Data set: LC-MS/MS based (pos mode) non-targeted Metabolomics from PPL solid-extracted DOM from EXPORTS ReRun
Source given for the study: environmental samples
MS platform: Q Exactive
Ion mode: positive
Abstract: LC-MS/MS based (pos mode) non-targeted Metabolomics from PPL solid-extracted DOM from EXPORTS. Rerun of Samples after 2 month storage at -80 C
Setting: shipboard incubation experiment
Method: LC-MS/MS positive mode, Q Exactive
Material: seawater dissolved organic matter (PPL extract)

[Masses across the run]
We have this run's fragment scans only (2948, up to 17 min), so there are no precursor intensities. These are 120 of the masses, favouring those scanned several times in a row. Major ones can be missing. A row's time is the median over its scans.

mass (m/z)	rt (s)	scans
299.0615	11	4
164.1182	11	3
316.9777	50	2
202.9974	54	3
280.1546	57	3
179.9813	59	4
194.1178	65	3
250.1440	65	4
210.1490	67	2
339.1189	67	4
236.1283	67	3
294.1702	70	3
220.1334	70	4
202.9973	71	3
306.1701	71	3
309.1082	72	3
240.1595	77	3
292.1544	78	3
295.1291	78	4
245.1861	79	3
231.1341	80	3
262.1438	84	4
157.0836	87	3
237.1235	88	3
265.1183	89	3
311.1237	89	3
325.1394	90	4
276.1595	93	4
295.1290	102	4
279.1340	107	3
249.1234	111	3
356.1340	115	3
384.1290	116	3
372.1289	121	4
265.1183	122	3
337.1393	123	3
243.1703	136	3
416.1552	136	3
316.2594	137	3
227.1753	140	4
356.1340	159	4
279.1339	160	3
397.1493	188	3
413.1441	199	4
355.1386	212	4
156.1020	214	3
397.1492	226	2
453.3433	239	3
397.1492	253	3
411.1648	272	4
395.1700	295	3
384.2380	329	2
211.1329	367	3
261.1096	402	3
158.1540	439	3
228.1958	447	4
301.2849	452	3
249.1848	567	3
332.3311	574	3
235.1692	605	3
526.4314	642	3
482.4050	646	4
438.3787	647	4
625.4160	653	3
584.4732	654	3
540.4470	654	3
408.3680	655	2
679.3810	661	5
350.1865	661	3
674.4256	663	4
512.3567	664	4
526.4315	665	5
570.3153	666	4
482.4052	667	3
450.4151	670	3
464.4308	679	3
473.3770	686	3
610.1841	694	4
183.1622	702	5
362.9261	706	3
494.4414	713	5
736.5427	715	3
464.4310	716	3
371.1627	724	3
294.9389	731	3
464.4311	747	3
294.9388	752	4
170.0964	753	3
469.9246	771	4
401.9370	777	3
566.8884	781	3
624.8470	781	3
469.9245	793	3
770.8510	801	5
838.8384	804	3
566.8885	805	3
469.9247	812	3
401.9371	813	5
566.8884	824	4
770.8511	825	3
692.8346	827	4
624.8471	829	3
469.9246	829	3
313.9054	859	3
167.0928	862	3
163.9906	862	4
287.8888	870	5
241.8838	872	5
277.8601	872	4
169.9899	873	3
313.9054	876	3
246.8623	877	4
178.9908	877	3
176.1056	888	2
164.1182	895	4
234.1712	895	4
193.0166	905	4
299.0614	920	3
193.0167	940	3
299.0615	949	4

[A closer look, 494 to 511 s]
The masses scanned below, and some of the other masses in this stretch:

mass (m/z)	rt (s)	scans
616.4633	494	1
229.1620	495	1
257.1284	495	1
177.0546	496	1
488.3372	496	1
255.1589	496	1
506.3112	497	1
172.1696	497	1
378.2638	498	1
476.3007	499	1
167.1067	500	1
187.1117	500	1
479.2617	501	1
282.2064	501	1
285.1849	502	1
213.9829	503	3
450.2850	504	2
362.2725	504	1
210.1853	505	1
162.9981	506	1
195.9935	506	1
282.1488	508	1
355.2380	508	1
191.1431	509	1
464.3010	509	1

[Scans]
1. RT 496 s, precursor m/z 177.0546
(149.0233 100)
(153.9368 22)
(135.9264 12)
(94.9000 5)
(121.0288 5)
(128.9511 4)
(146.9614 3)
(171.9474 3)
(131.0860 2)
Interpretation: Tentatively Monoethyl phthalate, CCOC(=O)c1ccccc1C(=O)O (C10H10O4, [M+H-H2O]+).
Annotated peaks:
- 121.0288 C7H5O2+ (loss of C3H4O)
- 149.0233 C8H5O3+ (loss of C2H4)
Structure candidates for C10H10O4 [M+H-H2O]+, most likely first:
- Monoethyl phthalate, CCOC(=O)c1ccccc1C(=O)O, p=0.65
- none of these, p=0.35

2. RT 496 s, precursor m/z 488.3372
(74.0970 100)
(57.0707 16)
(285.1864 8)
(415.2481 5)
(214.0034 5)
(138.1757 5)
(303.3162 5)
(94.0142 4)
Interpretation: Formula candidates: C29H46NO5+, score 0.66. Assuming C29H46NO5+: fragment formulas: 415.2481 C25H35O5+, 285.1864 C19H25O2+, 94.0142 CH4NO4+, 74.0970 C4H12N+, 57.0707 C4H9+.

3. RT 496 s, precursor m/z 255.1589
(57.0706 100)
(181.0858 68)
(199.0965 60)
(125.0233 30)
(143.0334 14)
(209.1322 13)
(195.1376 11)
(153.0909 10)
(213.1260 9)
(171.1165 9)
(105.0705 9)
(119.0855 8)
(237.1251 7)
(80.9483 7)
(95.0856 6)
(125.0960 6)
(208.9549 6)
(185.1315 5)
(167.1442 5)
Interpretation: Likely formula C14H22O4 ([M+H]+, ion C14H23O4+).
Annotated peaks:
- 57.0706 C4H9+
- 95.0856 C7H11+
- 105.0705 C8H9+
- 119.0855 C9H11+
- 125.0233 C6H5O3+
- 125.0960 C8H13O+
- 143.0334 C6H7O4+
- 153.0909 C9H13O2+
- 167.1442 C11H19O+ (loss of C3H4O3)
- 171.1165 C13H15+
- 181.0858 C10H13O3+ (loss of C4H10O)
- 195.1376 C12H19O2+ (loss of C2H4O2)
- 199.0965 C10H15O4+ (loss of C4H8)
Structure candidates for C14H22O4 [M+H]+, most likely first:
- ditert-butyl (2Z,4E)-hexa-2,4-dienedioate, CC(C)(C)OC(=O)C=CC=CC(=O)OC(C)(C)C, p=0.04
- 2,4-ditert-butylhexa-2,4-dienedioic acid, CC(C)(C)C(=CC(=O)O)C=C(C(=O)O)C(C)(C)C, p=0.04
- CC(C)COC(=O)C=CC=CC(=O)OCC(C)C (in silico), p=0.04
- none of these, p=0.88

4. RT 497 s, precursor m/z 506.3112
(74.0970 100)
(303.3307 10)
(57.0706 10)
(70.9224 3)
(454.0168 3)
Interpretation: Fragments with one fitting formula: 74.0970 C4H12N+. Formula candidates: C28H44NO7+, score 0.31.

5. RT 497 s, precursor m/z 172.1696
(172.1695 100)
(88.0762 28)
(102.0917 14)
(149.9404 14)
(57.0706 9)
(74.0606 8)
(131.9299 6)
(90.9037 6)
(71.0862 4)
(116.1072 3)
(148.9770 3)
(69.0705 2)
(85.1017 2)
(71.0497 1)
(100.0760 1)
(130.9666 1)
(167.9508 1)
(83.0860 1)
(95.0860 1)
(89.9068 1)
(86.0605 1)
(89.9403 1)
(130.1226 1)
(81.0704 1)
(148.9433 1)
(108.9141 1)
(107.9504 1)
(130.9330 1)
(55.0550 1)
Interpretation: Likely formula C10H21NO ([M+H]+, ion C10H22NO+).
Annotated peaks:
- 57.0706 C4H9+
- 69.0705 C5H9+
- 71.0497 C4H7O+
- 71.0862 C5H11+
- 74.0606 C3H8NO+ (loss of C7H14)
- 85.1017 C6H13+ (loss of C4H9NO)
- 88.0762 C4H10NO+ (loss of C6H12)
- 100.0760 C5H10NO+ (loss of C5H12)
- 102.0917 C5H12NO+ (loss of C5H10)
- 116.1072 C6H14NO+ (loss of C4H8)
- 172.1695 precursor
Structure candidates for C10H21NO [M+H]+, most likely first:
- Decanamide, CCCCCCCCCC(N)=O, p=0.49
- none of these, p=0.51

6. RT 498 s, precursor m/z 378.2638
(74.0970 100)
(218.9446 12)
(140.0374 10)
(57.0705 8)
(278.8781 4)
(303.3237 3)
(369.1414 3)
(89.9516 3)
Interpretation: Ion formula probably C22H36NO4+. A better scan would help confirm this.
Annotated peaks:
- 57.0705 C4H9+
- 74.0970 C4H12N+
Structure candidates for C22H35NO4 [M+H]+, most likely first:
- 4-[11-(butylamino)-11-oxoundecoxy]benzoic acid, CCCCNC(=O)CCCCCCCCCCOc1ccc(C(=O)O)cc1, p=0.37
- none of these, p=0.63

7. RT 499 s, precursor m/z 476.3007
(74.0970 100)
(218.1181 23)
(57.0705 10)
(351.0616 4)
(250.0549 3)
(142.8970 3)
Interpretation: Ion formula probably C27H42NO6+.
Annotated peaks:
- 57.0705 C4H9+
- 74.0970 C4H12N+
- 218.1181 C13H16NO2+

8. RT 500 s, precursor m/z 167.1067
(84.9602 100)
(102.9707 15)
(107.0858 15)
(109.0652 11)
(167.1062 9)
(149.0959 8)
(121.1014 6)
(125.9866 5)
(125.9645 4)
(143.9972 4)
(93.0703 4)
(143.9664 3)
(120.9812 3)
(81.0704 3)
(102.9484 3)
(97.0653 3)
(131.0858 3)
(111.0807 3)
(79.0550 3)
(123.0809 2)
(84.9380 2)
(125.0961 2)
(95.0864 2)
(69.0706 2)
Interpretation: Likely formula C10H14O2 ([M+H]+, ion C10H15O2+). Much of the strong signal is not assigned to this ion.

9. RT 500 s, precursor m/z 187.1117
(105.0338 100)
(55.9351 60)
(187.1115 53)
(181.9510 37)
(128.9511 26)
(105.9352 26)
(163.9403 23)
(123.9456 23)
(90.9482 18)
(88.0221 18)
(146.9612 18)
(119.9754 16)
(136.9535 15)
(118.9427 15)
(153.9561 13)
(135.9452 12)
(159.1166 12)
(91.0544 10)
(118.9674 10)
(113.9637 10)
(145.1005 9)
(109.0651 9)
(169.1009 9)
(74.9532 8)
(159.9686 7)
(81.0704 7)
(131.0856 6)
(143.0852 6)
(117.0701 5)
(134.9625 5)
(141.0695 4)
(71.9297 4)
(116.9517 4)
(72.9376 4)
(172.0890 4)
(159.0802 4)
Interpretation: Ion formula probably C13H15O+. May be an in-source fragment. Much of the strong signal is not assigned to this ion.

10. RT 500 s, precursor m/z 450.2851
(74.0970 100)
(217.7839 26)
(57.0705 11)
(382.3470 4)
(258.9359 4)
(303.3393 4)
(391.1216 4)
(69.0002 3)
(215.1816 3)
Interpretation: Fragments with one fitting formula: 74.0970 C4H12N+. Formula candidates: C25H40NO6+, score 0.13.

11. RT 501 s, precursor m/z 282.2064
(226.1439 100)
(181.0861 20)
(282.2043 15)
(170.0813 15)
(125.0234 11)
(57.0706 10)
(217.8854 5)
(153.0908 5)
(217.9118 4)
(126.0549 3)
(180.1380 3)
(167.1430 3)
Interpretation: Likely formula C16H27NO3 ([M+H]+, ion C16H28NO3+).
Annotated peaks:
- 57.0706 C4H9+
- 125.0234 C6H5O3+
- 153.0908 C9H13O2+
- 170.0813 C8H12NO3+
- 181.0861 C10H13O3+
- 226.1439 C12H20NO3+ (loss of C4H8)
- 282.2043 precursor

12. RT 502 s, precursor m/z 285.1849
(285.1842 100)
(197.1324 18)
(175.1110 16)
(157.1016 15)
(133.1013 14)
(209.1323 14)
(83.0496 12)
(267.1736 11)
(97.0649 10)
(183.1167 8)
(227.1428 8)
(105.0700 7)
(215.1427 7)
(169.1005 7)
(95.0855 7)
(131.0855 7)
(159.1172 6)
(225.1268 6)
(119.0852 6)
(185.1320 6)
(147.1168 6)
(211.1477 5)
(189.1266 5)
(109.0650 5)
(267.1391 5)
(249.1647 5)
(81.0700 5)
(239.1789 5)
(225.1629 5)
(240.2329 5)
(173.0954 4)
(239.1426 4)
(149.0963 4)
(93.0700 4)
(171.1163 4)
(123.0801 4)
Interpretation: The ion is C19H25O2+.
Annotated peaks:
- 81.0700 C6H9+
- 83.0496 C5H7O+
- 93.0700 C7H9+
- 95.0855 C7H11+
- 97.0649 C6H9O+
- 105.0700 C8H9+
- 109.0650 C7H9O+
- 119.0852 C9H11+
- 123.0801 C8H11O+
- 131.0855 C10H11+
- 133.1013 C10H13+
- 147.1168 C11H15+
- 149.0963 C10H13O+
- 157.1016 C12H13+
- 159.1172 C12H15+
- 171.1163 C13H15+
- 183.1167 C14H15+
- 197.1324 C15H17+ (loss of C4H8O2)
- 209.1323 C16H17+ (loss of C3H8O2)
- 215.1427 C15H19O+ (loss of C4H6O)
- 227.1428 C16H19O+ (loss of C3H6O)
- 249.1647 C19H21+ (loss of 2 H2O)
- 285.1842 precursor
Structure candidates, most likely first:
- Androsta-4,6-diene-3,17-dione, CC12CCC3C(C=CC4=CC(=O)CCC43C)C1CCC2=O as [M+H]+, p=0.25
- 6beta-hydroxyandrost-4-ene-3,17-dione, CC12CCC3C(CC(O)C4=CC(=O)CCC43C)C1CCC2=O as [M+H-H2O]+, p=0.04
- CC12CCC3C4(C)CCC(=O)C=C4CCC3(O)C1CCC2=O as [M+H-H2O]+, p=0.03
- none of these, p=0.68

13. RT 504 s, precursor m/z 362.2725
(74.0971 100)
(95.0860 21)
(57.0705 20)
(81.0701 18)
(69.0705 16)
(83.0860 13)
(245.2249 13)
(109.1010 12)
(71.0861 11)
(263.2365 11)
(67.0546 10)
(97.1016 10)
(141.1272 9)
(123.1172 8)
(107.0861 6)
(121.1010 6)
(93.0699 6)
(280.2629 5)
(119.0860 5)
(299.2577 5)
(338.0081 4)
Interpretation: Fragments with one fitting formula: 123.1172 C9H15+, 119.0860 C9H11+, 107.0861 C8H11+, 97.1016 C7H13+, 95.0860 C7H11+, 93.0699 C7H9+, 83.0860 C6H11+, 81.0701 C6H9+, 74.0971 C4H12N+, 71.0861 C5H11+, 69.0705 C5H9+, 67.0546 C5H7+. Formula candidates: C19H40NO3S+, score 0.42.

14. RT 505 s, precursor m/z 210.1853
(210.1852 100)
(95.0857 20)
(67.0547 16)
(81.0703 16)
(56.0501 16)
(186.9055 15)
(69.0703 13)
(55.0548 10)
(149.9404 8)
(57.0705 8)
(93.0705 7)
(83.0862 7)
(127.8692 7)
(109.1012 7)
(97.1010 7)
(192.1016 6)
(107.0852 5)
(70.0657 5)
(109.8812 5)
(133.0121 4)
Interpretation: The ion is C13H24NO+.
Annotated peaks:
- 55.0548 C4H7+
- 56.0501 C3H6N+
- 57.0705 C4H9+
- 67.0547 C5H7+
- 69.0703 C5H9+
- 70.0657 C4H8N+
- 81.0703 C6H9+
- 83.0862 C6H11+
- 93.0705 C7H9+
- 95.0857 C7H11+
- 97.1010 C7H13+
- 107.0852 C8H11+
- 109.1012 C8H13+
- 210.1852 precursor
Structure candidates for C13H23NO [M+H]+, most likely first:
- CC(=O)CCCCCCCCCCC#N (in silico), p=0.12
- N-prop-2-ynyldecanamide, C#CCNC(=O)CCCCCCCCC, p=0.06
- N-[(2E,4E)-dodeca-2,4-dienyl]formamide, CCCCCCCC=CC=CCNC=O, p=0.05
- none of these, p=0.77

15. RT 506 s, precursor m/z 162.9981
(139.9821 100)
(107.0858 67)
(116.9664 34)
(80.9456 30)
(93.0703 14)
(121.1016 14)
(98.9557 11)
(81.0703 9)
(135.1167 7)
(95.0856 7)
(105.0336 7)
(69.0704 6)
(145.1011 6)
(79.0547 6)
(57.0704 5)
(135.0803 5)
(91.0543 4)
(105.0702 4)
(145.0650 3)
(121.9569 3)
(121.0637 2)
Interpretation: Likely inorganic or metal-containing ion. A better scan would help confirm this.

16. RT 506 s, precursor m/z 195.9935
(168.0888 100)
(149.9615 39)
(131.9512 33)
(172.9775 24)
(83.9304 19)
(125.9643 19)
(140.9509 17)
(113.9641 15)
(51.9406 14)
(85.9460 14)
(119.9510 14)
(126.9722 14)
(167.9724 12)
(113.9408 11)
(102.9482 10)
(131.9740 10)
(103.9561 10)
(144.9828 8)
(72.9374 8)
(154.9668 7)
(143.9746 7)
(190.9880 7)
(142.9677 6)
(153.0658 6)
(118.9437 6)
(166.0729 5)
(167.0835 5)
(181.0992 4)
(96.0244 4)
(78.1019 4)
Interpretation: Likely inorganic or metal-containing ion.

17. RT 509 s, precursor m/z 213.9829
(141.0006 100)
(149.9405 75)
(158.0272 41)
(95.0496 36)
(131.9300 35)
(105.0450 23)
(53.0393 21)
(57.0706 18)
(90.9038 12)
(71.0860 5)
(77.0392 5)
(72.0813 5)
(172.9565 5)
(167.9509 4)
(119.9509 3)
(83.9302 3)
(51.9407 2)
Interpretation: Likely inorganic or metal-containing ion. A better scan would help confirm this.

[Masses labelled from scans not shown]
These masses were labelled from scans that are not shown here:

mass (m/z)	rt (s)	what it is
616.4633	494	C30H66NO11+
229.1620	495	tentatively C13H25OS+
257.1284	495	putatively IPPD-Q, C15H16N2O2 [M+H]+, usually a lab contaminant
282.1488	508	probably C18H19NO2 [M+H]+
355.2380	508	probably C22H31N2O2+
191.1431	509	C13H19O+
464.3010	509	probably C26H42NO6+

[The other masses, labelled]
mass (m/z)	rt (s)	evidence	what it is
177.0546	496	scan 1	tentatively Monoethyl phthalate, C10H10O4 [M+H-H2O]+, usually a lab contaminant
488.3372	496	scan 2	no label
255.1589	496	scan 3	probably C14H22O4 [M+H]+
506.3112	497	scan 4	no label
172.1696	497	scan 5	probably C10H21NO [M+H]+
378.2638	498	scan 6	tentatively C22H36NO4+
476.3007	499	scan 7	tentatively C27H42NO6+
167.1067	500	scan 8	probably C10H14O2 [M+H]+ (the spectrum may be mixed)
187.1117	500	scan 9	tentatively C13H15O+ (the spectrum may be mixed)
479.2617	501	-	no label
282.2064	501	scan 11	probably C16H27NO3 [M+H]+
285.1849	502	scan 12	C19H25O2+
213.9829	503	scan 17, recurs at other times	probably an inorganic or metal-containing ion (perhaps background, or a peak's tail)
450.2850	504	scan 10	no label
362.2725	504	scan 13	no label
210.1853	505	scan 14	C13H24NO+
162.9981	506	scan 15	probably an inorganic or metal-containing ion
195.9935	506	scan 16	probably an inorganic or metal-containing ion